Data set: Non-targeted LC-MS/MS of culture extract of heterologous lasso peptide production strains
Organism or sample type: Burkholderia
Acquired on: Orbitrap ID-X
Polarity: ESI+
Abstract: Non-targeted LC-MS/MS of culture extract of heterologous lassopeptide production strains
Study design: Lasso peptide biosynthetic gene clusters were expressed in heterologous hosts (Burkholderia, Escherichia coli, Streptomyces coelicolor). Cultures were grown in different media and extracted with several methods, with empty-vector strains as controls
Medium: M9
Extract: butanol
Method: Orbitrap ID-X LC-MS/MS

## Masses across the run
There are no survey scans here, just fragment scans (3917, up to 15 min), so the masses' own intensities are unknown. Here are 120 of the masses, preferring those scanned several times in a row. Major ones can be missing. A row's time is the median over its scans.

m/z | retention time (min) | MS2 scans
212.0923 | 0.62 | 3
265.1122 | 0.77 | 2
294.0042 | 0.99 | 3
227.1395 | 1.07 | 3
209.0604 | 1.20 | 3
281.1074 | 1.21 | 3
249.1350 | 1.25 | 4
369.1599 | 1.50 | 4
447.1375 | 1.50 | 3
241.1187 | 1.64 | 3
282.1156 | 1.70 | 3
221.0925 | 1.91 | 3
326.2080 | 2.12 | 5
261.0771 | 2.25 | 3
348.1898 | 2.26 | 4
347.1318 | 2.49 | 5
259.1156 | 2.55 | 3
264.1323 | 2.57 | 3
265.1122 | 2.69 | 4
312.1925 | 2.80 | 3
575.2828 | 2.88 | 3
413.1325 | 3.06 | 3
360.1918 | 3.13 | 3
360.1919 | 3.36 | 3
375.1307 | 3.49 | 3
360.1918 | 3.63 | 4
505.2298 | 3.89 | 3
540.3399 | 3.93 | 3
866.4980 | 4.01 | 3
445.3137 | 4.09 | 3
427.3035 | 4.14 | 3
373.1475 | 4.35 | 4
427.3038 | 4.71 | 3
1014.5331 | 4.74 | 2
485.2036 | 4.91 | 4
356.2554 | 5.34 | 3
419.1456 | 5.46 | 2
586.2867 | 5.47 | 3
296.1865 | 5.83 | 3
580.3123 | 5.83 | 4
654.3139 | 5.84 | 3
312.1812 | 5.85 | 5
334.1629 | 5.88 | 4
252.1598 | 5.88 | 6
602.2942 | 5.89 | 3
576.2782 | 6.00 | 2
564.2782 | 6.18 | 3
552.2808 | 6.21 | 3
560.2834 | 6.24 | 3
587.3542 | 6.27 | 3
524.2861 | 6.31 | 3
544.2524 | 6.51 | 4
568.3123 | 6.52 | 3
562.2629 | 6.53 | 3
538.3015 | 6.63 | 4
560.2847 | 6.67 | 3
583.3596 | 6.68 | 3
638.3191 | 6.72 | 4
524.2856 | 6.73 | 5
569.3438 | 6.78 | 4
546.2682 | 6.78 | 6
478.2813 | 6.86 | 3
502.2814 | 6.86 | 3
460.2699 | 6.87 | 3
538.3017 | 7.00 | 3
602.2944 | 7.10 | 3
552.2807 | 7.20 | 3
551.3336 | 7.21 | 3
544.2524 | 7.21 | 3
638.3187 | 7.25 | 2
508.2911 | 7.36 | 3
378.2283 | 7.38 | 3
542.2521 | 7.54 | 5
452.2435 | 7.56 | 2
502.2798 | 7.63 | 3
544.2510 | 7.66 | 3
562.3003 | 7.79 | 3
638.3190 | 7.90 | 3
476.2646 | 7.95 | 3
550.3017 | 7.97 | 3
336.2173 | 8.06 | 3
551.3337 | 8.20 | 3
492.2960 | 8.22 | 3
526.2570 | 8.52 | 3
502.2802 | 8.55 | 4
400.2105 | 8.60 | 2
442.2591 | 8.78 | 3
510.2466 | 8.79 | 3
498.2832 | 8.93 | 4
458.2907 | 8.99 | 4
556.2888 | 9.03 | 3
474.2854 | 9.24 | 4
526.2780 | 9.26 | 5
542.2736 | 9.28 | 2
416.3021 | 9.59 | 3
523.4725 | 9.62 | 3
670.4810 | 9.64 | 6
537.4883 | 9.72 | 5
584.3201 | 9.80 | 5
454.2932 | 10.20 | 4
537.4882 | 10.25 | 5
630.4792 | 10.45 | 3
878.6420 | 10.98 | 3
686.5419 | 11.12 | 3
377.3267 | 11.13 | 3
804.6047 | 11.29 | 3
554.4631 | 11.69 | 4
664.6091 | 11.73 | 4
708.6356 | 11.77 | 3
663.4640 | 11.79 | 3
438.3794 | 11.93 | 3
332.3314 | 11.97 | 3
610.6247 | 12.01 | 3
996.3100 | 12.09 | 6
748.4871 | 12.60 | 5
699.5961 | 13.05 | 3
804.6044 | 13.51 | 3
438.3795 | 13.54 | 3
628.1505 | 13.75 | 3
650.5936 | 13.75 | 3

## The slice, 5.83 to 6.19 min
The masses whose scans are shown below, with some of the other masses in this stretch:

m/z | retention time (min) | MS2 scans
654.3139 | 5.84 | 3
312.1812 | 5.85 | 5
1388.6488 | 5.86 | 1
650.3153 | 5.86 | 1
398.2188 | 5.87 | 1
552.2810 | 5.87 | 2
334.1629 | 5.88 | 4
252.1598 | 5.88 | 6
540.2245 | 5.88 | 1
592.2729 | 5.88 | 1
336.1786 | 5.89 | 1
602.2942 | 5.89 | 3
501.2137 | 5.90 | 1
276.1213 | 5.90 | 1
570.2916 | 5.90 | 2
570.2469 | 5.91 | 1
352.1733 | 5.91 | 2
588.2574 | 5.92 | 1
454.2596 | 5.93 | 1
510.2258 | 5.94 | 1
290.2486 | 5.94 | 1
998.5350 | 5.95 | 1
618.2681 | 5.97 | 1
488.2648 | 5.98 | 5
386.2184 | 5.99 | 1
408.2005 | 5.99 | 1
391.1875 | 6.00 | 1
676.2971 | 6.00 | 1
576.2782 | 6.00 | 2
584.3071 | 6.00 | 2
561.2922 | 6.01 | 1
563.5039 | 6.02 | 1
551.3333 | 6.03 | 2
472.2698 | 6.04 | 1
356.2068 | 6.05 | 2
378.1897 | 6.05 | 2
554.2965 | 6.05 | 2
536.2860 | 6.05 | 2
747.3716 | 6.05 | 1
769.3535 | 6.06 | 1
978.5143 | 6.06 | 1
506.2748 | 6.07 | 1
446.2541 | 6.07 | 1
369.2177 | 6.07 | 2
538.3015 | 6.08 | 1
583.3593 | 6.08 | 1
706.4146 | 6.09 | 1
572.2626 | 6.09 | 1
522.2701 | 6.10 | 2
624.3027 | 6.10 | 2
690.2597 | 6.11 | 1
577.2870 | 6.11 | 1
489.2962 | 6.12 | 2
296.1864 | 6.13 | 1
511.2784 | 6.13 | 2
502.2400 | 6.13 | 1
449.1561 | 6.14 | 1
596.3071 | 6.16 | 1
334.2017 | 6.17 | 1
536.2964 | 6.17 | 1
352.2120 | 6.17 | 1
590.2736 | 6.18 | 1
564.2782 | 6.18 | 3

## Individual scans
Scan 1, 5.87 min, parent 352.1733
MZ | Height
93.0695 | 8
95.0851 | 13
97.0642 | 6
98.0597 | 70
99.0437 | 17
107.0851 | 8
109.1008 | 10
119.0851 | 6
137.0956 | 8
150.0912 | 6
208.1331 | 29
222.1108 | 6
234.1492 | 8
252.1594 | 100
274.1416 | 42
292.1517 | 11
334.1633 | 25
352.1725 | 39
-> Ion formula C16H27NNaO6+; adduct and structure open. This ion alone may not settle the call. (p = 0.92).
Peak formulas, by exact mass:
93.0695: C7H9+
95.0851: C7H11+
97.0642: C6H9O+
98.0597: C5H8NO+
99.0437: C5H7O2+
107.0851: C8H11+
109.1008: C8H13+
119.0851: C9H11+
137.0956: C9H13O+
150.0912: C9H12NO+
208.1331: C12H18NO2+
222.1108: C10H17NNaO3+
234.1492: C14H20NO2+
252.1594: C14H22NO3+
274.1416: C14H21NNaO3+ (loss of C2H6O3)
292.1517: C14H23NNaO4+ (loss of C2H4O2)
334.1633: C16H25NNaO5+ (loss of H2O)
352.1725: C16H27NNaO6+ precursor

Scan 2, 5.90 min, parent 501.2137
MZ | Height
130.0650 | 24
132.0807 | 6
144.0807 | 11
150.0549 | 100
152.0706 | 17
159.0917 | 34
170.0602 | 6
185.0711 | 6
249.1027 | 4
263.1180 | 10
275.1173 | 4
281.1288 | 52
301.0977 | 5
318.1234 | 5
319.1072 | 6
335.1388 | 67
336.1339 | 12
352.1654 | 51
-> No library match. Tentative formulas, best first: C28H29N4O5+, score 0.11. By mass alone: 159.0917 C10H11N2+, 152.0706 C8H10NO2+, 144.0807 C10H10N+, 132.0807 C9H10N+, 130.0650 C9H8N+. Often a marker: 159.0917 (tryptophan immonium), 130.0650 (indole methylene); isomers are possible.

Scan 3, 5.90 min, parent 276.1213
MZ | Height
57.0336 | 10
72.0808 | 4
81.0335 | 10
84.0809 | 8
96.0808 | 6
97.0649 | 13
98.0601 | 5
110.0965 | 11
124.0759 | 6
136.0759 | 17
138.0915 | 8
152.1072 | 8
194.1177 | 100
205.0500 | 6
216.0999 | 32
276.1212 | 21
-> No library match. Formula: undetermined. Mass differences fit C2H4O2 to 216.0999. By mass alone: 152.1072 C9H14NO+, 138.0915 C8H12NO+, 136.0759 C8H10NO+, 124.0759 C7H10NO+, 110.0965 C7H12N+, 97.0649 C6H9O+, 96.0808 C6H10N+, 84.0809 C5H10N+, 81.0335 C5H5O+, 57.0336 C3H5O+. Often a marker: 136.0759 (tyrosine immonium); isomers are possible.

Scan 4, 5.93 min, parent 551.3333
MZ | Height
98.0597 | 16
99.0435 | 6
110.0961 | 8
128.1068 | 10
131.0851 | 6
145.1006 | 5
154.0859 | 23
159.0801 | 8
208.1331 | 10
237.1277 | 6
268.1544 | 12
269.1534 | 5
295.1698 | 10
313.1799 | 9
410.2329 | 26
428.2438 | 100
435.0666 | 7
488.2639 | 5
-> C29H47N2O8+; most likely C29H43NO8 as [M+NH4]+. No structure assigned.

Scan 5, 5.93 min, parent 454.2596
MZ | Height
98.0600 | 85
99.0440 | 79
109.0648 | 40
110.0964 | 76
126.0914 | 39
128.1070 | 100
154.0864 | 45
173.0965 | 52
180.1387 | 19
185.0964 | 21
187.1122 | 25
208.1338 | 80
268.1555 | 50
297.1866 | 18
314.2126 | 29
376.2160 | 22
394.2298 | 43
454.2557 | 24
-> Ion formula C27H36NO5+; adduct and structure open. (p = 0.99).
Peak formulas, by exact mass:
98.0600: C5H8NO+
99.0440: C5H7O2+
109.0648: C7H9O+
110.0964: C7H12N+
126.0914: C7H12NO+
128.1070: C7H14NO+
154.0864: C8H12NO2+
173.0965: C12H13O+
180.1387: C11H18NO+
185.0964: C13H13O+
187.1122: C13H15O+
208.1338: C12H18NO2+
268.1555: C14H22NO4+
314.2126: C20H28NO2+
454.2557: C27H36NO5+ precursor

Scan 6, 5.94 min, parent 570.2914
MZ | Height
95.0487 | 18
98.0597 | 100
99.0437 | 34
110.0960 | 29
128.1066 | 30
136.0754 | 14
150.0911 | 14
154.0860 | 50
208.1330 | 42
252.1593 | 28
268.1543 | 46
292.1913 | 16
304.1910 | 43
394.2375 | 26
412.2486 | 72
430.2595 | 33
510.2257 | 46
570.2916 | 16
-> Ion formula C28H44NO11+; adduct and structure open. (p = 0.99).
Peak formulas, by exact mass:
95.0487: C6H7O+
98.0597: C5H8NO+
99.0437: C5H7O2+
110.0960: C7H12N+
128.1066: C7H14NO+
136.0754: C8H10NO+
150.0911: C9H12NO+
154.0860: C8H12NO2+
208.1330: C12H18NO2+
252.1593: C14H22NO3+
268.1543: C14H22NO4+
292.1913: C17H26NO3+
304.1910: C18H26NO3+
394.2375: C25H32NO3+
412.2486: C25H34NO4+
430.2595: C25H36NO5+
570.2916: C28H44NO11+ precursor

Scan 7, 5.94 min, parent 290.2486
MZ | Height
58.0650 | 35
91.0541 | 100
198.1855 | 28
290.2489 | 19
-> C19H32NO+; most likely C19H32NO as [M]+. No structure assigned. (p = 0.86). Likely class: Benzene and substituted derivatives.
Possible structures for C19H32NO [M]+ (probability):
0.23 CC(=O)CCCCCCCC[N+](C)(C)Cc1ccccc1 (in silico)
0.77 other
Peak formulas, by exact mass:
58.0650: C3H8N+
91.0541: C7H7+
198.1855: C12H24NO+ (loss of C7H8)
290.2489: C19H32NO+ precursor

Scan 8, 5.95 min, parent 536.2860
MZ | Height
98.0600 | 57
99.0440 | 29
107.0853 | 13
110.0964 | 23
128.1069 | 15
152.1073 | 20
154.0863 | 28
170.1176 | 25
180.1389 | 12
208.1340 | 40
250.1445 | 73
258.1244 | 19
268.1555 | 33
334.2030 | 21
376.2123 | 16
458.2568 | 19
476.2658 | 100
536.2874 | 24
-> Ion formula C28H42NO9+; adduct and structure open. (p = 1.00).
Peak formulas, by exact mass:
98.0600: C5H8NO+
99.0440: C5H7O2+
107.0853: C8H11+
110.0964: C7H12N+
128.1069: C7H14NO+
152.1073: C9H14NO+
154.0863: C8H12NO2+
170.1176: C9H16NO2+
180.1389: C11H18NO+
208.1340: C12H18NO2+
250.1445: C14H20NO3+
258.1244: C16H18O3+•
268.1555: C14H22NO4+
376.2123: C21H30NO5+
476.2658: C26H38NO7+ (loss of C2H4O2)
536.2874: C28H42NO9+ precursor

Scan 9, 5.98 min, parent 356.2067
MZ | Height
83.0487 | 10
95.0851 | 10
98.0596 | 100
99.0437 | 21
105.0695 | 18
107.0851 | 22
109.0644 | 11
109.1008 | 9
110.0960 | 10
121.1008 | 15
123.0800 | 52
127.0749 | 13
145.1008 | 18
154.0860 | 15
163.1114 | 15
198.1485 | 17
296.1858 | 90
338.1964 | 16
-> Ion formula C18H30NO6+; adduct and structure open. (p = 0.93).
Peak formulas, by exact mass:
83.0487: C5H7O+
95.0851: C7H11+
98.0596: C5H8NO+
99.0437: C5H7O2+
105.0695: C8H9+
107.0851: C8H11+
109.0644: C7H9O+
109.1008: C8H13+
110.0960: C7H12N+
121.1008: C9H13+
123.0800: C8H11O+
127.0749: C7H11O2+
145.1008: C11H13+
154.0860: C8H12NO2+
163.1114: C11H15O+
198.1485: C11H20NO2+
296.1858: C16H26NO4+ (loss of C2H4O2)
338.1964: C18H28NO5+ (loss of H2O)

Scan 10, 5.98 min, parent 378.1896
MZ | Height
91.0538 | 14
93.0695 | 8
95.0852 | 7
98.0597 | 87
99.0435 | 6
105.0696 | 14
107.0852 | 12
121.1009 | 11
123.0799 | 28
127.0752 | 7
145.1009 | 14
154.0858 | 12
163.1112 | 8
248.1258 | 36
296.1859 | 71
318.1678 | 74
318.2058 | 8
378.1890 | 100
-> Ion formula C18H29NNaO6+; adduct and structure open. This ion alone may not settle the call. (p = 0.91).
Peak formulas, by exact mass:
91.0538: C7H7+
93.0695: C7H9+
95.0852: C7H11+
98.0597: C5H8NO+
99.0435: C5H7O2+
105.0696: C8H9+
107.0852: C8H11+
121.1009: C9H13+
123.0799: C8H11O+
127.0752: C7H11O2+
145.1009: C11H13+
154.0858: C8H12NO2+
163.1112: C11H15O+
248.1258: C12H19NNaO3+
296.1859: C16H26NO4+ (loss of C2H3NaO2)
318.1678: C16H25NNaO4+ (loss of C2H4O2)
378.1890: C18H29NNaO6+ precursor

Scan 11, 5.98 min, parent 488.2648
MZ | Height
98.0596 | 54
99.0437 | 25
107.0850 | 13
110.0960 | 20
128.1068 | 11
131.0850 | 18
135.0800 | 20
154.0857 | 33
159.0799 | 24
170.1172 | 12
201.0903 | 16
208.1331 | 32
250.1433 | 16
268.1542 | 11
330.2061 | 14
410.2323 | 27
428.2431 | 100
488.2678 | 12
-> Ion formula C27H38NO7+; adduct and structure open. (p = 1.00).
Peak formulas, by exact mass:
98.0596: C5H8NO+
99.0437: C5H7O2+
107.0850: C8H11+
110.0960: C7H12N+
128.1068: C7H14NO+
131.0850: C10H11+
135.0800: C9H11O+
154.0857: C8H12NO2+
159.0799: C11H11O+
170.1172: C9H16NO2+
201.0903: C13H13O2+
208.1331: C12H18NO2+
250.1433: C14H20NO3+
268.1542: C14H22NO4+
330.2061: C20H28NO3+
410.2323: C25H32NO4+ (loss of C2H6O3)
428.2431: C25H34NO5+ (loss of C2H4O2)
488.2678: C27H38NO7+ precursor

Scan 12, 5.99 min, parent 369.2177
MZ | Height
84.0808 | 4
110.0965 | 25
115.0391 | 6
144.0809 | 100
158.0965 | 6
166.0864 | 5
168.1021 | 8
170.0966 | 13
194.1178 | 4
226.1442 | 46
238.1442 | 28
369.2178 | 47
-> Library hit: Hirsutine; C22H28N2O3; [M+H]+; CCC1CN2CCc3c([nH]c4ccccc34)C2CC1C(=COC)C(=O)OC.
Peak formulas, by exact mass:
84.0808: C5H10N+ tetrahydropyridinium (piperidine type)
110.0965: C7H12N+
115.0391: C5H7O3+
144.0809: C10H10N+
158.0965: C11H12N+
166.0864: C9H12NO2+
168.1021: C9H14NO2+
170.0966: C12H12N+
194.1178: C11H16NO2+
226.1442: C12H20NO3+
238.1442: C13H20NO3+
369.2178: C22H29N2O3+ precursor

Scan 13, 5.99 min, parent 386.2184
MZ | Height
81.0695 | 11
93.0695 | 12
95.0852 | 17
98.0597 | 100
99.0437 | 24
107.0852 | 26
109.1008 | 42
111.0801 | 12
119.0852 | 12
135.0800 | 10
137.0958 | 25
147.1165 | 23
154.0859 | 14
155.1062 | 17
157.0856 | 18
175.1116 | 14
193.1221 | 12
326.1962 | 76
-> Formula only (level 4): ion C19H32NO7+; adduct uncertain.
Peak formulas, by exact mass:
81.0695: C6H9+
93.0695: C7H9+
95.0852: C7H11+
98.0597: C5H8NO+
99.0437: C5H7O2+
107.0852: C8H11+
109.1008: C8H13+
111.0801: C7H11O+
119.0852: C9H11+
135.0800: C9H11O+
137.0958: C9H13O+
147.1165: C11H15+
154.0859: C8H12NO2+
155.1062: C9H15O2+
157.0856: C8H13O3+
175.1116: C12H15O+
193.1221: C12H17O2+
326.1962: C17H28NO5+ (loss of C2H4O2)

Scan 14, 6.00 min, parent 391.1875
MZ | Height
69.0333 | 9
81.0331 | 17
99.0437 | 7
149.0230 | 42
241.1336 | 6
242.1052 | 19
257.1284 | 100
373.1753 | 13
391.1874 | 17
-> C20H27N2O6+; most likely C20H26N2O6 as [M+H]+. No structure assigned. (p = 0.76).
Peak formulas, by exact mass:
69.0333: C4H5O+
81.0331: C5H5O+
99.0437: C5H7O2+
149.0230: C8H5O3+
241.1336: C15H17N2O+
242.1052: C14H14N2O2+•
257.1284: C15H17N2O2+
373.1753: C20H25N2O5+ (loss of H2O)
391.1874: C20H27N2O6+ precursor

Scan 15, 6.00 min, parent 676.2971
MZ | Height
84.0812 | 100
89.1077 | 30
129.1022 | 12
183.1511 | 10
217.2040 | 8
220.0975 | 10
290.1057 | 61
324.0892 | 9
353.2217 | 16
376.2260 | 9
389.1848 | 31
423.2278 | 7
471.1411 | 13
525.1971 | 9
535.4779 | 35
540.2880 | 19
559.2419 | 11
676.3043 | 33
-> C33H43N5NaO9+; most likely C33H43N5O9 as [M+Na]+. No structure assigned. This ion alone may not settle the call. (p = 0.78).
Peak formulas, by exact mass:
84.0812: C5H10N+
89.1077: C4H13N2+
129.1022: C6H13N2O+
220.0975: C12H14NO3+
290.1057: C7H17N5NaO6+
353.2217: C22H29N2O2+

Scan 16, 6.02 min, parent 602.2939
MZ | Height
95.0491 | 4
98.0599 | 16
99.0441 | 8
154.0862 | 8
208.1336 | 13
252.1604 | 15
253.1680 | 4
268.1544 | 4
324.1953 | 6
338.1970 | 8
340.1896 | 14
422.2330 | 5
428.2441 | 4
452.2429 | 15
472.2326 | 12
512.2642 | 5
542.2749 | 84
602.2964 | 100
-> C30H45NNaO10+; most likely C30H45NO10 as [M+Na]+. No structure assigned. This scan alone may not settle the call. (p = 0.84).
Possible structures for C30H45NO10 [M+Na]+ (probability):
0.15 CC(=O)OCC1(O)CC(C=CC(C)=CCC2OC(C)C(NC(=O)C=CC(C)OC(C)=O)CC2C)OC(CC(=O)O)C1
0.85 other
Peak formulas, by exact mass:
95.0491: C6H7O+
98.0599: C5H8NO+
99.0441: C5H7O2+
154.0862: C8H12NO2+
208.1336: C12H18NO2+
252.1604: C14H22NO3+
268.1544: C14H22NO4+
324.1953: C21H26NO2+
338.1970: C18H28NO5+
428.2441: C25H34NO5+
452.2429: C27H34NO5+
472.2326: C26H34NO7+
512.2642: C29H38NO7+
542.2749: C30H40NO8+
602.2964: C30H45NNaO10+ precursor

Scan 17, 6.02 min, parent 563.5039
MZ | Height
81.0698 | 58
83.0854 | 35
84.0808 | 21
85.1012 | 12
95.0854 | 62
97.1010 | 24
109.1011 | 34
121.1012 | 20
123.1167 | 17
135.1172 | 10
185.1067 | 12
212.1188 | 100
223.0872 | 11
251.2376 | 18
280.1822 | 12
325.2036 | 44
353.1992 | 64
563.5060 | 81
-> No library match. Formula: undetermined. By mass alone: 135.1172 C10H15+, 123.1167 C9H15+, 121.1012 C9H13+, 109.1011 C8H13+, 97.1010 C7H13+, 95.0854 C7H11+, 85.1012 C6H13+, 84.0808 C5H10N+, 83.0854 C6H11+, 81.0698 C6H9+. Often a marker: 84.0808 (lysine or pipecolate immonium); isomers are possible.

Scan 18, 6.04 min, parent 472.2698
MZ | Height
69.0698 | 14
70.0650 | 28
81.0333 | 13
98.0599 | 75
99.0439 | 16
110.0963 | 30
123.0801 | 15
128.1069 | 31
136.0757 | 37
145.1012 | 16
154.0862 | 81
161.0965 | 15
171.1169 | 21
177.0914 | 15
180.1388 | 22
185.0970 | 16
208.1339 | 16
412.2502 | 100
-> Ion formula C27H38NO6+; adduct and structure open. (p = 1.00).
Possible structures (probability):
0.09 CC(=O)OC(C)C=CC(=O)NC1CC(C)C(CC=C(C)C=CC2OC(C)(O)CC3(CO3)C2O)OC1C as [M+H-2H2O]+
0.08 C=C1CC2(CO2)C(O)C(C=CC(C)=CCC2OC(C)C(NC(=O)C=CC(C)OC(C)=O)CC2C)O1 as [M+H-H2O]+
0.83 other
Peak formulas, by exact mass:
69.0698: C5H9+
70.0650: C4H8N+
81.0333: C5H5O+
98.0599: C5H8NO+
99.0439: C5H7O2+
110.0963: C7H12N+
123.0801: C8H11O+
128.1069: C7H14NO+
136.0757: C8H10NO+
145.1012: C11H13+
154.0862: C8H12NO2+
161.0965: C11H13O+
171.1169: C13H15+
177.0914: C11H13O2+
180.1388: C11H18NO+
185.0970: C13H13O+
208.1339: C12H18NO2+

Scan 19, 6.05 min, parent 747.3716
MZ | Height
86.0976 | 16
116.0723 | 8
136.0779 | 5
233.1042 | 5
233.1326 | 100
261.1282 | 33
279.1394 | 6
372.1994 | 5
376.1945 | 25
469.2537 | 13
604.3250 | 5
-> C39H51N6O9+; most likely C39H50N6O9 as [M+H]+. No structure assigned. (p = 0.98). Likely class: Polypeptides.
Possible structures for C39H50N6O9 [M+H]+ (probability):
0.18 CC(C)CC(NC(=O)C(Cc1ccccc1)NC(=O)C1CCC(=O)N1)C(=O)N1CCCC1C(=O)NC(Cc1ccc(O)cc1)C(=O)N1CCCC1C(=O)O (in silico)
0.82 other
Peak formulas, by exact mass:
233.1326: C18H17+
261.1282: C19H17O+

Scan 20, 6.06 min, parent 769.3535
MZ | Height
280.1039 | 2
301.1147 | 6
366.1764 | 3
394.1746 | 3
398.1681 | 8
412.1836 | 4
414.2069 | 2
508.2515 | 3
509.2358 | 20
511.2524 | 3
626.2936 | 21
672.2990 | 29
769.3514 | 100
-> Comes out with scan 19, and together they fit one molecule, C39H50N6O9, as [M+H]+ there and [M+Na]+ here. That would make the ion C39H50N6NaO9+.
Peak formulas, by exact mass:
280.1039: C11H14N5O4+
414.2069: C27H28NO3+
626.2936: C33H41N5NaO6+
672.2990: C34H43N5NaO8+ (loss of C5H7NO)
769.3514: C39H50N6NaO9+ precursor

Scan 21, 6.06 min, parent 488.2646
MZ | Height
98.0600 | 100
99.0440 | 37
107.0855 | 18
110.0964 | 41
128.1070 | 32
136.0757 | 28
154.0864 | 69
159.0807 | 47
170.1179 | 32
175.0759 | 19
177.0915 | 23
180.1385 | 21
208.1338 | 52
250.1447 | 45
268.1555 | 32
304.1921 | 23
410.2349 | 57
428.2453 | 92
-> Ion formula C27H38NO7+; adduct and structure open. (p = 1.00).
Peak formulas, by exact mass:
98.0600: C5H8NO+
99.0440: C5H7O2+
107.0855: C8H11+
110.0964: C7H12N+
128.1070: C7H14NO+
136.0757: C8H10NO+
154.0864: C8H12NO2+
159.0807: C11H11O+
170.1179: C9H16NO2+
175.0759: C11H11O2+
177.0915: C11H13O2+
180.1385: C11H18NO+
208.1338: C12H18NO2+
250.1447: C14H20NO3+

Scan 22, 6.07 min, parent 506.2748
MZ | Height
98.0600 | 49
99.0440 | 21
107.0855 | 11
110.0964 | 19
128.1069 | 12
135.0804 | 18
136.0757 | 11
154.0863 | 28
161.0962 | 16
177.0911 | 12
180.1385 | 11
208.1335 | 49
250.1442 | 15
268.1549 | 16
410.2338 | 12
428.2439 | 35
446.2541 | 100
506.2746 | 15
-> C27H40NO8+; most likely C27H39NO8 as [M+H]+. No structure assigned. (p = 0.80). Likely class: Fatty Acyls.
Peak formulas, by exact mass:
98.0600: C5H8NO+
99.0440: C5H7O2+
107.0855: C8H11+
110.0964: C7H12N+
128.1069: C7H14NO+
135.0804: C9H11O+
136.0757: C8H10NO+
154.0863: C8H12NO2+
161.0962: C11H13O+
177.0911: C11H13O2+
180.1385: C11H18NO+
208.1335: C12H18NO2+
250.1442: C14H20NO3+
268.1549: C14H22NO4+
410.2338: C25H32NO4+
428.2439: C25H34NO5+ (loss of C2H6O3)
446.2541: C25H36NO6+ (loss of C2H4O2)
506.2746: C27H40NO8+ precursor

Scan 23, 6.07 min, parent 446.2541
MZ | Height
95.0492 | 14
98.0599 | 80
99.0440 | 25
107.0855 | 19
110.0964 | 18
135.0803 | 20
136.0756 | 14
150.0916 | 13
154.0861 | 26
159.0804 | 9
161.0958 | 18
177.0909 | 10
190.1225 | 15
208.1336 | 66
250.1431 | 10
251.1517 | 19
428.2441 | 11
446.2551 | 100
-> Ion formula C25H36NO6+; adduct and structure open. (p = 0.99).
Peak formulas, by exact mass:
95.0492: C6H7O+
98.0599: C5H8NO+
99.0440: C5H7O2+
107.0855: C8H11+
110.0964: C7H12N+
135.0803: C9H11O+
136.0756: C8H10NO+
150.0916: C9H12NO+
154.0861: C8H12NO2+
159.0804: C11H11O+
161.0958: C11H13O+
177.0909: C11H13O2+
190.1225: C12H16NO+
208.1336: C12H18NO2+
250.1431: C14H20NO3+
251.1517: C14H21NO3+•
428.2441: C25H34NO5+ (loss of H2O)
446.2551: C25H36NO6+ precursor

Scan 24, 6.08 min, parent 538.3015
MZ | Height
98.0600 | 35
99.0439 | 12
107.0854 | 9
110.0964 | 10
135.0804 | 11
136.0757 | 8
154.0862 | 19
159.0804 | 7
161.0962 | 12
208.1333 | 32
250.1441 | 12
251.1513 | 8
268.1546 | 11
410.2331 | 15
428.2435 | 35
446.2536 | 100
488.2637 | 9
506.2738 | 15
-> C28H44NO9+; most likely C28H43NO9 as [M+H]+. No structure assigned. (p = 0.92).
Peak formulas, by exact mass:
98.0600: C5H8NO+
99.0439: C5H7O2+
107.0854: C8H11+
110.0964: C7H12N+
135.0804: C9H11O+
136.0757: C8H10NO+
154.0862: C8H12NO2+
159.0804: C11H11O+
161.0962: C11H13O+
208.1333: C12H18NO2+
250.1441: C14H20NO3+
268.1546: C14H22NO4+
410.2331: C25H32NO4+
428.2435: C25H34NO5+
446.2536: C25H36NO6+ (loss of C3H8O3)
488.2637: C27H38NO7+
506.2738: C27H40NO8+ (loss of CH4O)

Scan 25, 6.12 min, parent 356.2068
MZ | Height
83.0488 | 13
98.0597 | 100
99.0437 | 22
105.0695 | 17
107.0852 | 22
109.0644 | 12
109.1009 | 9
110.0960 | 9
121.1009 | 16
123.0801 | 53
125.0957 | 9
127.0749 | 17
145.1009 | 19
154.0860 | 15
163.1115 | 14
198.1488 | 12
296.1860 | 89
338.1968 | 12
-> Ion formula C18H30NO6+; adduct and structure open. (p = 0.93).
Peak formulas, by exact mass:
83.0488: C5H7O+
98.0597: C5H8NO+
99.0437: C5H7O2+
105.0695: C8H9+
107.0852: C8H11+
109.0644: C7H9O+
109.1009: C8H13+
110.0960: C7H12N+
121.1009: C9H13+
123.0801: C8H11O+
125.0957: C8H13O+
127.0749: C7H11O2+
145.1009: C11H13+
154.0860: C8H12NO2+
163.1115: C11H15O+
198.1488: C11H20NO2+
296.1860: C16H26NO4+ (loss of C2H4O2)
338.1968: C18H28NO5+ (loss of H2O)

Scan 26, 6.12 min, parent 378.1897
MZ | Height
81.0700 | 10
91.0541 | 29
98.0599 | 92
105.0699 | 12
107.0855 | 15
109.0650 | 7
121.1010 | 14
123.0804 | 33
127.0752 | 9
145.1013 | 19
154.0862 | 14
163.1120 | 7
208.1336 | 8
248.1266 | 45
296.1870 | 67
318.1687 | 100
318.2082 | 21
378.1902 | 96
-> Ion formula C18H29NNaO6+; adduct and structure open. This ion alone may not settle the call. (p = 0.91).
Peak formulas, by exact mass:
81.0700: C6H9+
91.0541: C7H7+
98.0599: C5H8NO+
105.0699: C8H9+
107.0855: C8H11+
109.0650: C7H9O+
121.1010: C9H13+
123.0804: C8H11O+
127.0752: C7H11O2+
145.1013: C11H13+
154.0862: C8H12NO2+
163.1120: C11H15O+
208.1336: C12H18NO2+
248.1266: C12H19NNaO3+
378.1902: C18H29NNaO6+ precursor

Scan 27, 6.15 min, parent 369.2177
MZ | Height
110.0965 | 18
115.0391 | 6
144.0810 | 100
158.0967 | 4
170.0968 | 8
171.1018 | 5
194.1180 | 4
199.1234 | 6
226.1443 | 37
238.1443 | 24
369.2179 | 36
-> Putatively Hirsutine (C22H28N2O3, [M+H]+): CCC1CN2CCc3c([nH]c4ccccc34)C2CC1C(=COC)C(=O)OC.
Peak formulas, by exact mass:
110.0965: C7H12N+
115.0391: C5H7O3+
144.0810: C10H10N+
158.0967: C11H12N+
170.0968: C12H12N+
171.1018: C9H15O3+
194.1180: C11H16NO2+
199.1234: C13H15N2+
226.1443: C12H20NO3+
238.1443: C13H20NO3+
369.2179: C22H29N2O3+ precursor

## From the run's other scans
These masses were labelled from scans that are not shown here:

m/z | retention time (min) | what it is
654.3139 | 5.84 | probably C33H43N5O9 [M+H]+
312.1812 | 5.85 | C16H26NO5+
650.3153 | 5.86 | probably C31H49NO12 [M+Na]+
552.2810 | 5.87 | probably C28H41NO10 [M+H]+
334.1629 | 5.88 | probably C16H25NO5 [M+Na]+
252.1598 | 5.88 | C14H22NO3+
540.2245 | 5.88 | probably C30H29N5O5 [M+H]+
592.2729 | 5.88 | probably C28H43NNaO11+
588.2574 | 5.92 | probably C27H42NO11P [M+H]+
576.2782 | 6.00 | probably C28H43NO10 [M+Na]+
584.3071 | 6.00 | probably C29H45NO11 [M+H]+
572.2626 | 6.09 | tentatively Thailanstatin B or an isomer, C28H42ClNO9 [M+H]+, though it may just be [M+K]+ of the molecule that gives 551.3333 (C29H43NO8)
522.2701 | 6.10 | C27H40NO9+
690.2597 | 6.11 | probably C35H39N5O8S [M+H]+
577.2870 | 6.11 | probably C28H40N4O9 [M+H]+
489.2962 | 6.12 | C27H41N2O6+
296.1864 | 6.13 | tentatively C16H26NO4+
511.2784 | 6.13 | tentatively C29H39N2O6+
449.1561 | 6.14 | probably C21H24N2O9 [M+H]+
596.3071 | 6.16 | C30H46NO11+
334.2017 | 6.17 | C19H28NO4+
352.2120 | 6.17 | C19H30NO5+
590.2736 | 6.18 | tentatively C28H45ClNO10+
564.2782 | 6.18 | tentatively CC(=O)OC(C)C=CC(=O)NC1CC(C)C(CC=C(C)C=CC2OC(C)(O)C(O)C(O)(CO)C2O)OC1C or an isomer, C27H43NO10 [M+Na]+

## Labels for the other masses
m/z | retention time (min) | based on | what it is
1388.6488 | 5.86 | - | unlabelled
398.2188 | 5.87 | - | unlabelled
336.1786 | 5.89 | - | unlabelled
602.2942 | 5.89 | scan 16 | probably C30H45NO10 [M+Na]+
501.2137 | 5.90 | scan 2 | unlabelled
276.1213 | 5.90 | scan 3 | unlabelled
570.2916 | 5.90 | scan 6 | C28H44NO11+
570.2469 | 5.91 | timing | probably [M+H-H2O]+ of the molecule that gives 588.2574 (C27H42NO11P)
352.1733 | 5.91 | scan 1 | probably C16H27NNaO6+
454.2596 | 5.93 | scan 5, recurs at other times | C27H36NO5+ (perhaps background, or a peak's tail)
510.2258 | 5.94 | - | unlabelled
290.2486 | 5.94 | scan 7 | probably C19H32NO [M]+
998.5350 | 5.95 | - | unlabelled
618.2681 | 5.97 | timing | probably [M+K]+ of the molecule that gives 602.2942 (C30H45NO10)
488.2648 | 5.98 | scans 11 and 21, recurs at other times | C27H38NO7+ (perhaps background, or a peak's tail)
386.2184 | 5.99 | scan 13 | C19H32NO7+
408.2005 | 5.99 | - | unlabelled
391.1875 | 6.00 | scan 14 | probably C20H26N2O6 [M+H]+
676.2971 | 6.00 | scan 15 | probably C33H43N5O9 [M+Na]+
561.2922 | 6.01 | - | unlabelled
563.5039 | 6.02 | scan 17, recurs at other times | unlabelled (perhaps background, or a peak's tail)
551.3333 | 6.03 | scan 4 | probably C29H43NO8 [M+NH4]+
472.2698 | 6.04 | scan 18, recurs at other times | C27H38NO6+ (perhaps background, or a peak's tail)
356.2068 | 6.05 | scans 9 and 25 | C18H30NO6+
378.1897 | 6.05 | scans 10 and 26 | probably C18H29NNaO6+
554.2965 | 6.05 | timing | probably [M+H]+ of the molecule that gives 576.2782 (C28H43NO10)
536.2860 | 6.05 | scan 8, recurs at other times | C28H42NO9+ (perhaps background, or a peak's tail)
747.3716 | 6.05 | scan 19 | probably C39H50N6O9 [M+H]+
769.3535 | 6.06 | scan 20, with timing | probably [M+Na]+ of the molecule that gives 747.3716 (C39H50N6O9)
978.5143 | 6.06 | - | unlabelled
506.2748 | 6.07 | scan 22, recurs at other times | probably C27H39NO8 [M+H]+ (perhaps background, or a peak's tail)
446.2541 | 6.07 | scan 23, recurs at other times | C25H36NO6+ (perhaps background, or a peak's tail)
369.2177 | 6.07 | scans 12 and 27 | putatively Hirsutine, C22H28N2O3 [M+H]+
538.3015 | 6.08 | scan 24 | probably C28H43NO9 [M+H]+
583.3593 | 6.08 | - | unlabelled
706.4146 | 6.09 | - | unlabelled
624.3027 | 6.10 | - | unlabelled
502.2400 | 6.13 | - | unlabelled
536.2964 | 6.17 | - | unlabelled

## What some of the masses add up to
- At 5.89 min, 2 masses probably come from one molecule, C30H45NO10: 602.2942 [M+Na]+ and 618.2681 [M+K]+.
- At 5.92 min, 2 masses probably come from one molecule, C27H42NO11P: 588.2574 [M+H]+ and 570.2469 [M+H-H2O]+.
- At 6.00 min, 2 masses probably come from one molecule, C28H43NO10: 576.2782 [M+Na]+ and 554.2965 [M+H]+.
- At 6.05 min, 2 masses probably come from one molecule, C39H50N6O9: 747.3716 [M+H]+ and 769.3535 [M+Na]+.